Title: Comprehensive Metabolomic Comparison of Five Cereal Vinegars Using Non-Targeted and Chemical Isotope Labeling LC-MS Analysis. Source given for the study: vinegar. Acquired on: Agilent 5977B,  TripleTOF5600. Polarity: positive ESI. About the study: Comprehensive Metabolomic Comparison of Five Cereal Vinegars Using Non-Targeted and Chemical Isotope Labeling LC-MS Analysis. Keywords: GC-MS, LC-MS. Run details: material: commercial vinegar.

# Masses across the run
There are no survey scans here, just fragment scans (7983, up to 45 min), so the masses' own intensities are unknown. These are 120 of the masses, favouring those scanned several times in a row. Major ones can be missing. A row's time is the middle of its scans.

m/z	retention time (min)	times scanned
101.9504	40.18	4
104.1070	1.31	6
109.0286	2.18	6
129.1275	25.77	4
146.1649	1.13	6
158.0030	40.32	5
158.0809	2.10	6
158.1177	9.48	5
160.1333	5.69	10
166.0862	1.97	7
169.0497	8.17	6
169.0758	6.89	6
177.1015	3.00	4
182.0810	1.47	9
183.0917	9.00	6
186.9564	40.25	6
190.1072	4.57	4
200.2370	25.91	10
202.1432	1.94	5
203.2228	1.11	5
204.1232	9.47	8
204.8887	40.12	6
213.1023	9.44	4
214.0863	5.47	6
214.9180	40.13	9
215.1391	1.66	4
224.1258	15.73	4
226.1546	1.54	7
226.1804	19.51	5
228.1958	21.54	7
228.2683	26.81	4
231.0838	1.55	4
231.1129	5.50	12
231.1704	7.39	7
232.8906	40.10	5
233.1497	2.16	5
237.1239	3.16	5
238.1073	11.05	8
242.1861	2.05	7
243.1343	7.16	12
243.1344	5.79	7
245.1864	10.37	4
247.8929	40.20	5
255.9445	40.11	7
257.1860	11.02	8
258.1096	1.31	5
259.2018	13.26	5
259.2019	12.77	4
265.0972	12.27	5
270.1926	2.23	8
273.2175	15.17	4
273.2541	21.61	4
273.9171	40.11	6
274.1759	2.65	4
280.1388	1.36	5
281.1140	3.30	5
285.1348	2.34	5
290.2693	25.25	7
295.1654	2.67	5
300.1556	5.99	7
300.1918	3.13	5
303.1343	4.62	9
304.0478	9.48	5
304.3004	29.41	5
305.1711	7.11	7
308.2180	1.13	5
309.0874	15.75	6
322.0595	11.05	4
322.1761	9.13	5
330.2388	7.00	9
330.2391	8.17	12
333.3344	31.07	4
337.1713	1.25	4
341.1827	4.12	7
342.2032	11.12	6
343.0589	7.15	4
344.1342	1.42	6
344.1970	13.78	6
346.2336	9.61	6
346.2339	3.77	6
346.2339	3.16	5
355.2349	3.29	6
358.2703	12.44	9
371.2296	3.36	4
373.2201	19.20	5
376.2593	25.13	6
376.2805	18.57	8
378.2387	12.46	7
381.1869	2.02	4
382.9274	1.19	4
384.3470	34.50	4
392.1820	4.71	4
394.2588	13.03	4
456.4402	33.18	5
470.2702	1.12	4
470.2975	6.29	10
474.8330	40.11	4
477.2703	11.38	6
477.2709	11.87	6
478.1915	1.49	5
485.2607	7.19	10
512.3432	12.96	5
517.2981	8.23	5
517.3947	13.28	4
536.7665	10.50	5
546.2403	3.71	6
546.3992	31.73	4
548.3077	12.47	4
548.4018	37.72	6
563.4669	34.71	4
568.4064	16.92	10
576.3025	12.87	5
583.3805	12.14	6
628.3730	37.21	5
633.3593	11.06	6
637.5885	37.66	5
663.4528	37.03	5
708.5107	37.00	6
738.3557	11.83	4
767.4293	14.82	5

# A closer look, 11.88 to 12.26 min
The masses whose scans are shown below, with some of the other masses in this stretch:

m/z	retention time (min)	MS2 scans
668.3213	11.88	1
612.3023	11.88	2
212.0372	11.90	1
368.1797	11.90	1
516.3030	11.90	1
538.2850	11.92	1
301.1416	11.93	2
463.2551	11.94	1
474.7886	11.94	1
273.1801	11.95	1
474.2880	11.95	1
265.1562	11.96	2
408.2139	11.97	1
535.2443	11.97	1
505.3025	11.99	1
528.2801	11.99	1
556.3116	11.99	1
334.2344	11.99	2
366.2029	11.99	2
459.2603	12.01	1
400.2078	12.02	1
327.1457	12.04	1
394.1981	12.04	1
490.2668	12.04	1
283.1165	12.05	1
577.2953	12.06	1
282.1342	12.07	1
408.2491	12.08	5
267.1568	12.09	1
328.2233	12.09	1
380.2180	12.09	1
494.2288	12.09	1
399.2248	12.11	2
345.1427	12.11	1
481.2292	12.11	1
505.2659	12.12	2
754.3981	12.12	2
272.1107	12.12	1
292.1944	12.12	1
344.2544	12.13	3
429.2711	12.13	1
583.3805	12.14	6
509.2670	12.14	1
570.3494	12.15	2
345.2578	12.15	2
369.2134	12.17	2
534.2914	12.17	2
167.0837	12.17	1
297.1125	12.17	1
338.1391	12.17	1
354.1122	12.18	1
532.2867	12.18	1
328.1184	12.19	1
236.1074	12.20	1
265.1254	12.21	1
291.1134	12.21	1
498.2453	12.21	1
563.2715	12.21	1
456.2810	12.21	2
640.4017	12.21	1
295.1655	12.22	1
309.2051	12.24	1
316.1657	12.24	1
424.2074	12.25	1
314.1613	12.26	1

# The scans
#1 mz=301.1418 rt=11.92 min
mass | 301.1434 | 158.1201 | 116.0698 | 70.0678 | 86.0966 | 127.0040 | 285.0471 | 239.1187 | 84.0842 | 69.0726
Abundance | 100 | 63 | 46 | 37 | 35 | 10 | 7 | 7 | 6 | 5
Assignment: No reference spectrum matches. No confident formula. Fragments with one fitting formula: 127.0040 C5H3O4+, 116.0698 C5H10NO2+, 86.0966 C5H12N+. Commonly read as 86.0966 (leucine or isoleucine immonium), though other structures fit.

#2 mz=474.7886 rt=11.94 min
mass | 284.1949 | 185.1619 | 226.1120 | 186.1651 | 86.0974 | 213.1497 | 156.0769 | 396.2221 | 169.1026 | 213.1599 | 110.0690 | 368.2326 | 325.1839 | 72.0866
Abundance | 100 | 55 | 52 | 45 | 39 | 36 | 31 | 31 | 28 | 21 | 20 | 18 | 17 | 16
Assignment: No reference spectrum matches. No confident formula. Fragments with one fitting formula: 169.1026 C13H13+, 86.0974 C5H12N+. Commonly read as 86.0974 (leucine or isoleucine immonium), though other structures fit.

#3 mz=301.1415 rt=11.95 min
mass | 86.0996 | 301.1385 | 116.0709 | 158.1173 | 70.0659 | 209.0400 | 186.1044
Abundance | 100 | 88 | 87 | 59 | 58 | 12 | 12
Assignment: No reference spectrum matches. No confident formula. Fragments with one fitting formula: 116.0709 C5H10NO2+, 70.0659 C4H8N+. Commonly read as 70.0659 (proline immonium), though other structures fit.

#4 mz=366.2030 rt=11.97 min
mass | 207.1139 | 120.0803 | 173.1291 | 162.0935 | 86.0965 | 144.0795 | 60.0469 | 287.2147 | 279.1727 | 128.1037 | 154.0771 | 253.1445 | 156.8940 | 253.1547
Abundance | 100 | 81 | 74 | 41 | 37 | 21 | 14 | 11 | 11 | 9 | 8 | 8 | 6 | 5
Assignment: C18H28N3O5+; most likely C18H27N3O5 as [M+H]+. No structure assigned. This scan alone may not settle the call. (p = 0.75).
Chance of each structure for C18H27N3O5 [M+H]+: Ser-Phe-Leu, CC(C)CC(NC(=O)C(Cc1ccccc1)NC(=O)C(N)CO)C(=O)O (0.15); Ser-Phe-Ile, CCC(C)C(NC(=O)C(Cc1ccccc1)NC(=O)C(N)CO)C(=O)O (0.10); not listed (0.75)
Assigned peaks: 86.0965 C5H12N+; 120.0803 C8H10N+; 173.1291 C8H17N2O2+ loss of C10H11NO3; 207.1139 C11H15N2O2+ loss of C7H13NO3; 253.1445 C14H21O4+ loss of C4H7N3O; 253.1547 C13H21N2O3+ loss of C5H7NO2; 279.1727 C15H23N2O3+ loss of C3H5NO2

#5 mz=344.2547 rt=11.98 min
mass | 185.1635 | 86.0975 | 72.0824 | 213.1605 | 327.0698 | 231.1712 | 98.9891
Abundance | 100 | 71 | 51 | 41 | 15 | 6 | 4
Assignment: Tentative composition C17H34N3O4+. The call may need more than this one scan.

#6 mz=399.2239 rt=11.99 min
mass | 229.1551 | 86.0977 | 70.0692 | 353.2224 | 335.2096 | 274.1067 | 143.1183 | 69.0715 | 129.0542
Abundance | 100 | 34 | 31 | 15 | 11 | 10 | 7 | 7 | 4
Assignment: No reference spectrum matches. No confident formula. Mass differences fit CH2O2 + H2O to 335.2096. Fragments with one fitting formula: 86.0977 C5H12N+. Commonly read as 86.0977 (leucine or isoleucine immonium), though other structures fit.

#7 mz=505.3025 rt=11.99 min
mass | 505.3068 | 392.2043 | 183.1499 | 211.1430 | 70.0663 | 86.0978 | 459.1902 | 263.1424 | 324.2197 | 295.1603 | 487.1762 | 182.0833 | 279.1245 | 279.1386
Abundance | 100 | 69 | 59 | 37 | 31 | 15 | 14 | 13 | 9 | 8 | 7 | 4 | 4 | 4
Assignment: Tentative composition C26H41N4O6+. (p = 0.64).
Assigned peaks: 70.0663 C4H8N+; 86.0978 C5H12N+; 183.1499 C10H19N2O+; 211.1430 C11H19N2O2+; 279.1245 C15H19O5+; 295.1603 C10H23N4O6+; 392.2043 C19H28N4O5+•; 505.3068 precursor

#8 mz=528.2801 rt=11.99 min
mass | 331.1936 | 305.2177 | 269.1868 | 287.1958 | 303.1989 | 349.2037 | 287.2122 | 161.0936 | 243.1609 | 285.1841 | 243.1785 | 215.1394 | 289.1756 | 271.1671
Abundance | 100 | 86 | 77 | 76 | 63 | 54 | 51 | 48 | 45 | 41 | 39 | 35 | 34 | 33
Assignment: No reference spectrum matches. No confident formula.

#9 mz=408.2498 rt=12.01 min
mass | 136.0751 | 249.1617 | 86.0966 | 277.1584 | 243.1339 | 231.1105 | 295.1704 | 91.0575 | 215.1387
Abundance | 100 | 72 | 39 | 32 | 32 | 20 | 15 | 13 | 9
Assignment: [M+H]+ of C21H33N3O5; a weak lead is Tyr-Leu-Ile, CCC(C)C(NC(=O)C(CC(C)C)NC(=O)C(N)Cc1ccc(O)cc1)C(=O)O or something close to it. (p = 0.52).
Chance of each structure for C21H33N3O5 [M+H]+: Tyr-Leu-Leu, CC(C)CC(NC(=O)C(CC(C)C)NC(=O)C(N)Cc1ccc(O)cc1)C(=O)O (0.04); Tyr-Leu-Ile, CCC(C)C(NC(=O)C(CC(C)C)NC(=O)C(N)Cc1ccc(O)cc1)C(=O)O (0.04); Neurotensin 11-13, CCC(C)C(NC(=O)C(N)Cc1ccc(O)cc1)C(=O)NC(CC(C)C)C(=O)O (0.03); Leu-Tyr-Ile, CCC(C)C(NC(=O)C(Cc1ccc(O)cc1)NC(=O)C(N)CC(C)C)C(=O)O (0.03); not listed (0.86)
Assigned peaks: 86.0966 C5H12N+; 136.0751 C8H10NO+; 215.1387 C10H19N2O3+ loss of C11H15NO2; 243.1339 C11H19N2O4+ loss of C10H15NO; 249.1617 C14H21N2O2+ loss of C7H13NO3; 277.1584 C20H21O+; 295.1704 C20H23O2+

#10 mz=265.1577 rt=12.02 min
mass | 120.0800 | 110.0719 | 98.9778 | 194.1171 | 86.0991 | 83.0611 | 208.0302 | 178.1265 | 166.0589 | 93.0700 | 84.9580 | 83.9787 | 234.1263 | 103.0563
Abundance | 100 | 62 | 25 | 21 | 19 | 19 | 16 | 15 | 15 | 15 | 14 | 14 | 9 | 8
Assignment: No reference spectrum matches. No confident formula. Fragments with one fitting formula: 93.0700 C7H9+.

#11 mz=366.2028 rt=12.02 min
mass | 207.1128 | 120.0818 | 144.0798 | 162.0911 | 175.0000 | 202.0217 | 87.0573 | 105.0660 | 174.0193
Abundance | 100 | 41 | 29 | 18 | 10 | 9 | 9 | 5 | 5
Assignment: C18H28N3O5+; most likely C18H27N3O5 as [M+H]+. No structure assigned. (p = 0.97). Class: Polypeptides.
Chance of each structure for C18H27N3O5 [M+H]+: Ser-Phe-Leu, CC(C)CC(NC(=O)C(Cc1ccccc1)NC(=O)C(N)CO)C(=O)O (0.23); Ser-Phe-Ile, CCC(C)C(NC(=O)C(Cc1ccccc1)NC(=O)C(N)CO)C(=O)O (0.15); not listed (0.62)
Assigned peaks: 105.0660 C3H9N2O2+; 120.0818 C8H10N+; 162.0911 C10H12NO+; 207.1128 C11H15N2O2+ loss of C7H13NO3

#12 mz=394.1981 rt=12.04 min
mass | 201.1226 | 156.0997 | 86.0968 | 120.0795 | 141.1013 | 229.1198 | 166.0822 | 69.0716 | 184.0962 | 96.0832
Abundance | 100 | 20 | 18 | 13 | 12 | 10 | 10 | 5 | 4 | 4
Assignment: [M+H]+ of C19H27N3O6; a weak lead is Asp-Ile-Phe, CCC(C)C(NC(=O)C(N)CC(=O)O)C(=O)NC(Cc1ccccc1)C(=O)O or something close to it. (p = 0.53). Class: Polypeptides.
Chance of each structure for C19H27N3O6 [M+H]+: Asp-Ile-Phe, CCC(C)C(NC(=O)C(N)CC(=O)O)C(=O)NC(Cc1ccccc1)C(=O)O (0.32); Asp-Leu-Phe, CC(C)CC(NC(=O)C(N)CC(=O)O)C(=O)NC(Cc1ccccc1)C(=O)O (0.07); not listed (0.61)
Assigned peaks: 86.0968 C5H12N+; 141.1013 C7H13N2O+; 166.0822 C4H12N3O4+; 184.0962 C9H14NO3+; 201.1226 C9H17N2O3+ loss of C10H11NO3; 229.1198 C10H17N2O4+ loss of C9H11NO2

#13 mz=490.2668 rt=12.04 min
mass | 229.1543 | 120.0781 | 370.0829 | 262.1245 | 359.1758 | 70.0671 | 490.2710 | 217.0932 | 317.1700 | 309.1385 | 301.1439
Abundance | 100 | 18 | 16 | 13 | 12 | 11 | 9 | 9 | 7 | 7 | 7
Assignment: C24H36N5O6+; most likely C24H35N5O6 as [M+H]+. No structure assigned. (p = 0.94).
Chance of each structure for C24H35N5O6 [M+H]+: CCC(C)C(NC(=O)C1CCCN1C(=O)C(Cc1ccccc1)NC(=O)C(N)CC(N)=O)C(=O)O (in silico) (0.06); CC(C)CC(NC(=O)C1CCCN1C(=O)C(Cc1ccccc1)NC(=O)C(N)CC(N)=O)C(=O)O (in silico) (0.04); not listed (0.90)
Assigned peaks: 217.0932 C7H13N4O4+; 229.1543 C11H21N2O3+; 262.1245 C18H16NO+; 301.1439 C18H21O4+ loss of C6H15N5O2; 359.1758 C23H23N2O2+; 490.2710 precursor

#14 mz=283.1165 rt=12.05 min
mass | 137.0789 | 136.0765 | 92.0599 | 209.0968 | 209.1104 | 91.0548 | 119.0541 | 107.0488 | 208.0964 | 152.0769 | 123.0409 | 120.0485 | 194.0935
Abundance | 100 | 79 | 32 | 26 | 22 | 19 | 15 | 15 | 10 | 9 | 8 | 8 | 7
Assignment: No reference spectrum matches. No confident formula. Fragments with one fitting formula: 136.0765 C8H10NO+, 91.0548 C7H7+. Commonly read as 136.0765 (tyrosine immonium), 91.0548 (benzyl or tropylium), though other structures fit.

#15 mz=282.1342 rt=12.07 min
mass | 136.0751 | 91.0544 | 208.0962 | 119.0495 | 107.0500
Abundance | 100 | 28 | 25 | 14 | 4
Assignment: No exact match. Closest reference: a known compound, CCOC(=O)C(Cc1ccc(O)cc1)NC(C)=O ([M+H]+ 252.1230), shifted by +30.0106 (+CH2O). 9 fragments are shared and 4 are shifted. That gives C14H19NO5 ([M+H]+).
Assigned peaks: 91.0544 C7H7+ loss of C7H13NO5; 107.0500 C7H7O+ loss of C7H13NO4; 119.0495 C8H7O+ loss of C6H13NO4; 136.0751 C8H10NO+ loss of C6H10O4; 208.0962 C11H14NO3+ loss of C3H6O2

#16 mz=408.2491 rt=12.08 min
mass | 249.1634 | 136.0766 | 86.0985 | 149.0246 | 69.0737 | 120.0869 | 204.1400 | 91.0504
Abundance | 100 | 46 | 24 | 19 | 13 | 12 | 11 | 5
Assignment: [M+H]+ of C21H33N3O5; a weak lead is Tyr-Leu-Ile, CCC(C)C(NC(=O)C(CC(C)C)NC(=O)C(N)Cc1ccc(O)cc1)C(=O)O or something close to it. (p = 0.52).
Chance of each structure for C21H33N3O5 [M+H]+: Tyr-Leu-Leu, CC(C)CC(NC(=O)C(CC(C)C)NC(=O)C(N)Cc1ccc(O)cc1)C(=O)O (0.04); Tyr-Leu-Ile, CCC(C)C(NC(=O)C(CC(C)C)NC(=O)C(N)Cc1ccc(O)cc1)C(=O)O (0.04); Neurotensin 11-13, CCC(C)C(NC(=O)C(N)Cc1ccc(O)cc1)C(=O)NC(CC(C)C)C(=O)O (0.03); Leu-Tyr-Ile, CCC(C)C(NC(=O)C(Cc1ccc(O)cc1)NC(=O)C(N)CC(C)C)C(=O)O (0.03); not listed (0.86)
Assigned peaks: 91.0504 C2H7N2O2+; 136.0766 C8H10NO+; 149.0246 C8H5O3+; 204.1400 C13H18NO+; 249.1634 C19H21+

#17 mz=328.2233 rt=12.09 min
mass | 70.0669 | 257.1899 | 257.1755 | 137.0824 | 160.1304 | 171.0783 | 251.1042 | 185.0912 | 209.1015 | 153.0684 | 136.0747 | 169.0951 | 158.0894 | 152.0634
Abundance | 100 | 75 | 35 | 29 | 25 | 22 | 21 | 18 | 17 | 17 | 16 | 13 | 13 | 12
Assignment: C16H30N3O4+; most likely C16H29N3O4 as [M+H]+. No structure assigned.

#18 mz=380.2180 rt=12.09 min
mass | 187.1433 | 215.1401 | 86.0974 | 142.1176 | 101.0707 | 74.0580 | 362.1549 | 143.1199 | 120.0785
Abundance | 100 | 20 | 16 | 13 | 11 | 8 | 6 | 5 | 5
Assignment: [M+H]+ of C19H29N3O5; a weak lead is Thr-Ile-Phe, CCC(C)C(NC(=O)C(N)C(C)O)C(=O)NC(Cc1ccccc1)C(=O)O or something close to it. (p = 0.53). Class: Polypeptides.
Chance of each structure for C19H29N3O5 [M+H]+: Thr-Ile-Phe, CCC(C)C(NC(=O)C(N)C(C)O)C(=O)NC(Cc1ccccc1)C(=O)O (0.26); Thr-Leu-Phe, CC(C)CC(NC(=O)C(N)C(C)O)C(=O)NC(Cc1ccccc1)C(=O)O (0.07); not listed (0.67)
Assigned peaks: 86.0974 C5H12N+; 101.0707 C4H9N2O+; 187.1433 C9H19N2O2+ loss of C10H11NO3; 215.1401 C10H19N2O3+ loss of C9H11NO2

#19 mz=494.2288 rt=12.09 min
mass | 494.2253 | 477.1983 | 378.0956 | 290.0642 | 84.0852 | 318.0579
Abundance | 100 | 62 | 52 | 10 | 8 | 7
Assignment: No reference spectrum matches. Tentative formulas, best first: C25H31F3N3O4+, score 0.24; C28H33FN3O2S+, score 0.14.

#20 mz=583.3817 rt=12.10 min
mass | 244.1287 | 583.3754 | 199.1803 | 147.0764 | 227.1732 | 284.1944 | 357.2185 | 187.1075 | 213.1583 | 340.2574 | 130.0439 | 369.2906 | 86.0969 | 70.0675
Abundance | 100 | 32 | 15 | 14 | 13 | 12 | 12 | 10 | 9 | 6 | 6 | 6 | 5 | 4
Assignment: C28H51N6O7+; most likely C28H50N6O7 as [M+H]+. No structure assigned. (p = 0.96). Class: Polypeptides.
Chance of each structure for C28H50N6O7 [M+H]+: CCC(C)C(N)C(=O)NC(C(=O)NC(C(=O)N1CCCC1C(=O)NC(CCC(N)=O)C(=O)O)C(C)CC)C(C)CC (in silico) (0.04); CCC(C)C(NC(=O)C(N)CC(C)C)C(=O)NC(C(=O)N1CCCC1C(=O)NC(CCC(N)=O)C(=O)O)C(C)CC (in silico) (0.03); CC(C)CC(N)C(=O)NC(CC(C)C)C(=O)NC(CC(C)C)C(=O)N1CCCC1C(=O)NC(CCC(N)=O)C(=O)O (0.03); not listed (0.90)
Assigned peaks: 86.0969 C5H12N+; 147.0764 C5H11N2O3+; 187.1075 C8H15N2O3+; 199.1803 C11H23N2O+; 244.1287 C10H18N3O4+; 284.1944 C9H26N5O5+; 340.2574 C13H34N5O5+; 369.2906 C24H37N2O+

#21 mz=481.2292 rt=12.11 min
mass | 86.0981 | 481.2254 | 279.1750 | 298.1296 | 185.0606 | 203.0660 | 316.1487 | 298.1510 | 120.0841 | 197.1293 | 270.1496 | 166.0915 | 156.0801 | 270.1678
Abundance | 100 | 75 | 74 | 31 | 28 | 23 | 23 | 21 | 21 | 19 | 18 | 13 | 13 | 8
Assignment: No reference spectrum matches. No confident formula.

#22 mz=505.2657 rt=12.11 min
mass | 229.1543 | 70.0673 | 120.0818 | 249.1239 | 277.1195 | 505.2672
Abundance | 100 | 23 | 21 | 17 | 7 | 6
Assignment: C25H37N4O7+; most likely C25H36N4O7 as [M+H]+. No structure assigned. (p = 1.00).
Assigned peaks: 120.0818 C8H10N+; 229.1543 C11H21N2O3+; 249.1239 C13H17N2O3+; 277.1195 C14H17N2O4+; 505.2672 precursor

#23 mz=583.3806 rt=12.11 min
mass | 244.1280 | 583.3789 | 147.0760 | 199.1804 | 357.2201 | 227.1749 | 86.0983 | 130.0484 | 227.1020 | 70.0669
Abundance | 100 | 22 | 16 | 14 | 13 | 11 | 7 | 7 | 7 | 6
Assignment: C28H51N6O7+; most likely C28H50N6O7 as [M+H]+. No structure assigned. (p = 0.99). Class: Polypeptides.
Chance of each structure for C28H50N6O7 [M+H]+: CCC(C)C(N)C(=O)NC(C(=O)NC(C(=O)N1CCCC1C(=O)NC(CCC(N)=O)C(=O)O)C(C)CC)C(C)CC (in silico) (0.04); CCC(C)C(NC(=O)C(N)CC(C)C)C(=O)NC(C(=O)N1CCCC1C(=O)NC(CCC(N)=O)C(=O)O)C(C)CC (in silico) (0.03); CC(C)CC(N)C(=O)NC(CC(C)C)C(=O)NC(CC(C)C)C(=O)N1CCCC1C(=O)NC(CCC(N)=O)C(=O)O (0.03); not listed (0.90)
Assigned peaks: 147.0760 C5H11N2O3+; 199.1804 C11H23N2O+; 227.1020 C10H15N2O4+; 227.1749 C12H23N2O2+; 583.3789 precursor

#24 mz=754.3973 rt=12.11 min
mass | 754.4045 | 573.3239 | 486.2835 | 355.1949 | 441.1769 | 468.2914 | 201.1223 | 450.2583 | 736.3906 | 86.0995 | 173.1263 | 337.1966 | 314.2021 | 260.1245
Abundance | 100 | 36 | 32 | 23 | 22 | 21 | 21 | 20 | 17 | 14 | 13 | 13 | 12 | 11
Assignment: Best formula C43H52FN5O6 as [M+H]+; not identified further.
Assigned peaks: 441.1769 C22H25N4O6+; 736.3906 C43H51FN5O5+ loss of H2O; 754.4045 precursor

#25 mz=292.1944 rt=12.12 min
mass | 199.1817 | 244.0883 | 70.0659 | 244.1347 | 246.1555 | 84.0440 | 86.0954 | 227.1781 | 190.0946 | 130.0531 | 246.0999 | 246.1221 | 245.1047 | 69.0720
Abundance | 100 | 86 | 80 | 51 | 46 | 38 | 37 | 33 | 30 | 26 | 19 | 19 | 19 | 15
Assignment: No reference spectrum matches. No confident formula. Fragments with one fitting formula: 86.0954 C5H12N+, 84.0440 C4H6NO+, 70.0659 C4H8N+. Commonly read as 86.0954 (leucine or isoleucine immonium), 84.0440 (glutamate or glutamine fragment), 70.0659 (proline immonium), though other structures fit.

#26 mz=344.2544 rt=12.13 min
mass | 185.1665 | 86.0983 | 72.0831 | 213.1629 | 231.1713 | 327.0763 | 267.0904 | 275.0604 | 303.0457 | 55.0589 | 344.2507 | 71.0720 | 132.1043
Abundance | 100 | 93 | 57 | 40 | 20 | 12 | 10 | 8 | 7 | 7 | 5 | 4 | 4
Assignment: Tentative composition C17H34N3O4+. The call may need more than this one scan. Some main peaks are unassigned, so the spectrum may be mixed.

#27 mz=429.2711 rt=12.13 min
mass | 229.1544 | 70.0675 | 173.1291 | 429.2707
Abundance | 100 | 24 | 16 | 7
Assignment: C20H37N4O6+; most likely C20H36N4O6 as [M+H]+. No structure assigned. (p = 0.96).
Chance of each structure for C20H36N4O6 [M+H]+: CCC(C)C(NC(=O)C1CCCN1C(=O)C(NC(=O)C(N)C(C)O)C(C)C)C(=O)O (in silico) (0.09); CC(C)CC(NC(=O)C1CCCN1C(=O)C(NC(=O)C(N)C(C)O)C(C)C)C(=O)O (in silico) (0.03); not listed (0.88)
Assigned peaks: 173.1291 C8H17N2O2+; 229.1544 C11H21N2O3+; 429.2707 precursor

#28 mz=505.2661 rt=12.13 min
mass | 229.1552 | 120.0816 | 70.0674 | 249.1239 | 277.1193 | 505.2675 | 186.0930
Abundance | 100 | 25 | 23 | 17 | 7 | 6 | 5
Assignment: C25H37N4O7+; most likely C25H36N4O7 as [M+H]+. No structure assigned. (p = 0.99).
Assigned peaks: 120.0816 C8H10N+; 186.0930 C12H12NO+; 229.1552 C11H21N2O3+; 249.1239 C13H17N2O3+; 277.1193 C14H17N2O4+; 505.2675 precursor

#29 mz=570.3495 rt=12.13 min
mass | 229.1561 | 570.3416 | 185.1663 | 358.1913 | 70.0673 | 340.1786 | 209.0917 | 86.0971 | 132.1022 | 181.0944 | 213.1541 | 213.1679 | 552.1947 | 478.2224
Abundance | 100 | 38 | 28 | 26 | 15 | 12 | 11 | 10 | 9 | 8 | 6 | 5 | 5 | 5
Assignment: C27H48N5O8+; most likely C27H47N5O8 as [M+H]+. No structure assigned. This scan alone may not settle the call. (p = 0.76).
Assigned peaks: 86.0971 C5H12N+; 132.1022 C6H14NO2+; 181.0944 C4H13N4O4+; 185.1663 C10H21N2O+; 209.0917 C10H13N2O3+; 229.1561 C11H21N2O3+; 340.1786 C17H26NO6+; 358.1913 C11H28N5O8+

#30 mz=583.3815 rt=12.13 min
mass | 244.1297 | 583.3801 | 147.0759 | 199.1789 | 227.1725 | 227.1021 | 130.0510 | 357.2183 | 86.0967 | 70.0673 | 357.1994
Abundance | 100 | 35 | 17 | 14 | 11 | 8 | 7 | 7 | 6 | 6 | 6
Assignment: C28H51N6O7+; most likely C28H50N6O7 as [M+H]+. No structure assigned. (p = 0.99). Class: Polypeptides.
Chance of each structure for C28H50N6O7 [M+H]+: CCC(C)C(N)C(=O)NC(C(=O)NC(C(=O)N1CCCC1C(=O)NC(CCC(N)=O)C(=O)O)C(C)CC)C(C)CC (in silico) (0.04); CCC(C)C(NC(=O)C(N)CC(C)C)C(=O)NC(C(=O)N1CCCC1C(=O)NC(CCC(N)=O)C(=O)O)C(C)CC (in silico) (0.03); CC(C)CC(N)C(=O)NC(CC(C)C)C(=O)NC(CC(C)C)C(=O)N1CCCC1C(=O)NC(CCC(N)=O)C(=O)O (0.03); not listed (0.90)
Assigned peaks: 86.0967 C5H12N+; 130.0510 C5H8NO3+; 147.0759 C5H11N2O3+; 227.1021 C10H15N2O4+; 244.1297 C10H18N3O4+; 583.3801 precursor

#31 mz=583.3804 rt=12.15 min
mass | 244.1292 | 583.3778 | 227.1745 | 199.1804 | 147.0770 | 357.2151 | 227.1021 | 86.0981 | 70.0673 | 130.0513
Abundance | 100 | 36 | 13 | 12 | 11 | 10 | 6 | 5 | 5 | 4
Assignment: C28H51N6O7+; most likely C28H50N6O7 as [M+H]+. No structure assigned. (p = 0.99). Class: Polypeptides.
Chance of each structure for C28H50N6O7 [M+H]+: CCC(C)C(N)C(=O)NC(C(=O)NC(C(=O)N1CCCC1C(=O)NC(CCC(N)=O)C(=O)O)C(C)CC)C(C)CC (in silico) (0.04); CCC(C)C(NC(=O)C(N)CC(C)C)C(=O)NC(C(=O)N1CCCC1C(=O)NC(CCC(N)=O)C(=O)O)C(C)CC (in silico) (0.03); CC(C)CC(N)C(=O)NC(CC(C)C)C(=O)NC(CC(C)C)C(=O)N1CCCC1C(=O)NC(CCC(N)=O)C(=O)O (0.03); not listed (0.90)
Assigned peaks: 130.0513 C5H8NO3+; 147.0770 C5H11N2O3+; 199.1804 C11H23N2O+; 227.1021 C10H15N2O4+; 244.1292 C10H18N3O4+; 357.2151 C16H29N4O5+; 583.3778 precursor

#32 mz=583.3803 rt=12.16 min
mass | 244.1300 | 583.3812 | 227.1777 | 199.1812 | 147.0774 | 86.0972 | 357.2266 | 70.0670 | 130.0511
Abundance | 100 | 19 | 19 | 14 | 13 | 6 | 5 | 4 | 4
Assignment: C28H51N6O7+; most likely C28H50N6O7 as [M+H]+. No structure assigned. (p = 0.99). Class: Polypeptides.
Chance of each structure for C28H50N6O7 [M+H]+: CCC(C)C(N)C(=O)NC(C(=O)NC(C(=O)N1CCCC1C(=O)NC(CCC(N)=O)C(=O)O)C(C)CC)C(C)CC (in silico) (0.04); CCC(C)C(NC(=O)C(N)CC(C)C)C(=O)NC(C(=O)N1CCCC1C(=O)NC(CCC(N)=O)C(=O)O)C(C)CC (in silico) (0.03); CC(C)CC(N)C(=O)NC(CC(C)C)C(=O)NC(CC(C)C)C(=O)N1CCCC1C(=O)NC(CCC(N)=O)C(=O)O (0.03); not listed (0.90)
Assigned peaks: 86.0972 C5H12N+; 130.0511 C5H8NO3+; 147.0774 C5H11N2O3+; 199.1812 C11H23N2O+; 244.1300 C10H18N3O4+; 583.3812 precursor

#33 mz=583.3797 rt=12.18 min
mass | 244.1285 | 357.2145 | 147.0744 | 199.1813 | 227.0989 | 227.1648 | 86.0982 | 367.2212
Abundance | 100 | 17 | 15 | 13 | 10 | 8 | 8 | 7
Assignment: C28H51N6O7+; most likely C28H50N6O7 as [M+H]+. No structure assigned. (p = 0.97). Class: Polypeptides.
Chance of each structure for C28H50N6O7 [M+H]+: CCC(C)C(N)C(=O)NC(C(=O)NC(C(=O)N1CCCC1C(=O)NC(CCC(N)=O)C(=O)O)C(C)CC)C(C)CC (in silico) (0.04); CCC(C)C(NC(=O)C(N)CC(C)C)C(=O)NC(C(=O)N1CCCC1C(=O)NC(CCC(N)=O)C(=O)O)C(C)CC (in silico) (0.03); CC(C)CC(N)C(=O)NC(CC(C)C)C(=O)NC(CC(C)C)C(=O)N1CCCC1C(=O)NC(CCC(N)=O)C(=O)O (0.03); not listed (0.90)
Assigned peaks: 199.1813 C11H23N2O+; 227.0989 C5H15N4O6+; 227.1648 C13H23O3+; 357.2145 C16H29N4O5+

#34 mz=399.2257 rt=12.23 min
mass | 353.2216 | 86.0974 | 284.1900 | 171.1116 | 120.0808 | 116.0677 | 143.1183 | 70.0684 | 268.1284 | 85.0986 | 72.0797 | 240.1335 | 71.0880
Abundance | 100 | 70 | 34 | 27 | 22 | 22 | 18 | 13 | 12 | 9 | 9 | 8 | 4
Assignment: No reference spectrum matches. No confident formula. Mass differences fit CH2O2 to 353.2216. Fragments with one fitting formula: 120.0808 C8H10N+, 86.0974 C5H12N+. Commonly read as 120.0808 (phenylalanine immonium), 86.0974 (leucine or isoleucine immonium), though other structures fit.

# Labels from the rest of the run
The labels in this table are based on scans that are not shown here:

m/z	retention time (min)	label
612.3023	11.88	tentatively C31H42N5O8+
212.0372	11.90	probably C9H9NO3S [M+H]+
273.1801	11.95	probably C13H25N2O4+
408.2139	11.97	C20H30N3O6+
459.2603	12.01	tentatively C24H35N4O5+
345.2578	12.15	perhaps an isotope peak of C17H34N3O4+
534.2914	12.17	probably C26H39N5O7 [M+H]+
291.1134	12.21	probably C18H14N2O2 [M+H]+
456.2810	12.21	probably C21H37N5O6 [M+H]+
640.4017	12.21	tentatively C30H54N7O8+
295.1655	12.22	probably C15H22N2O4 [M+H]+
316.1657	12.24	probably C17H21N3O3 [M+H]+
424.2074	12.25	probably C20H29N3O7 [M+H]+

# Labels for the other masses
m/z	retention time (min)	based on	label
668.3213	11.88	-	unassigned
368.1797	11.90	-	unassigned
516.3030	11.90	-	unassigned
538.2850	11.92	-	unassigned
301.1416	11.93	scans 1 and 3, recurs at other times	unassigned (perhaps background, or a peak's tail)
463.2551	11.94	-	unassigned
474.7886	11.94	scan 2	unassigned
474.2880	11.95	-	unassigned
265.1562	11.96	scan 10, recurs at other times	unassigned (perhaps background, or a peak's tail)
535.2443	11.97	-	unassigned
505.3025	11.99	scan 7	tentatively C26H41N4O6+
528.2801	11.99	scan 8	unassigned
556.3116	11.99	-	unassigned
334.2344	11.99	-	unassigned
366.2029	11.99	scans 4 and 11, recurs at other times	probably C18H27N3O5 [M+H]+ (perhaps background, or a peak's tail)
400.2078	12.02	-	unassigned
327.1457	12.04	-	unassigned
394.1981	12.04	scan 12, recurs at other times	tentatively Asp-Ile-Phe or an isomer, C19H27N3O6 [M+H]+ (perhaps background, or a peak's tail)
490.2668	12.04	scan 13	probably C24H35N5O6 [M+H]+
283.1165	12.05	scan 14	unassigned
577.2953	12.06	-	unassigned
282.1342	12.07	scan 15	probably C14H19NO5 [M+H]+
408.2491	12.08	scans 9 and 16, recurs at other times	tentatively Tyr-Leu-Ile or an isomer, C21H33N3O5 [M+H]+ (perhaps background, or a peak's tail)
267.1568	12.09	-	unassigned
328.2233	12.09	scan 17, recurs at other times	probably C16H29N3O4 [M+H]+ (perhaps background, or a peak's tail)
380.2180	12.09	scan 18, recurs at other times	tentatively Thr-Ile-Phe or an isomer, C19H29N3O5 [M+H]+ (perhaps background, or a peak's tail)
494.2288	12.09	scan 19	unassigned
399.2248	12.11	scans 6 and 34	unassigned
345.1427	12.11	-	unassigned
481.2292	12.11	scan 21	unassigned
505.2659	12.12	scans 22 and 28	probably C25H36N4O7 [M+H]+
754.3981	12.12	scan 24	probably C43H52FN5O6 [M+H]+
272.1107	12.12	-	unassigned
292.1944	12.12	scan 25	unassigned
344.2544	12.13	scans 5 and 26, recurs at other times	tentatively C17H34N3O4+ (perhaps background, or a peak's tail)
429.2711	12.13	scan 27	probably C20H36N4O6 [M+H]+
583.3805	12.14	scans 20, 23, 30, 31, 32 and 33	probably C28H50N6O7 [M+H]+
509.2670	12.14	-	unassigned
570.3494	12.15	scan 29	probably C27H47N5O8 [M+H]+
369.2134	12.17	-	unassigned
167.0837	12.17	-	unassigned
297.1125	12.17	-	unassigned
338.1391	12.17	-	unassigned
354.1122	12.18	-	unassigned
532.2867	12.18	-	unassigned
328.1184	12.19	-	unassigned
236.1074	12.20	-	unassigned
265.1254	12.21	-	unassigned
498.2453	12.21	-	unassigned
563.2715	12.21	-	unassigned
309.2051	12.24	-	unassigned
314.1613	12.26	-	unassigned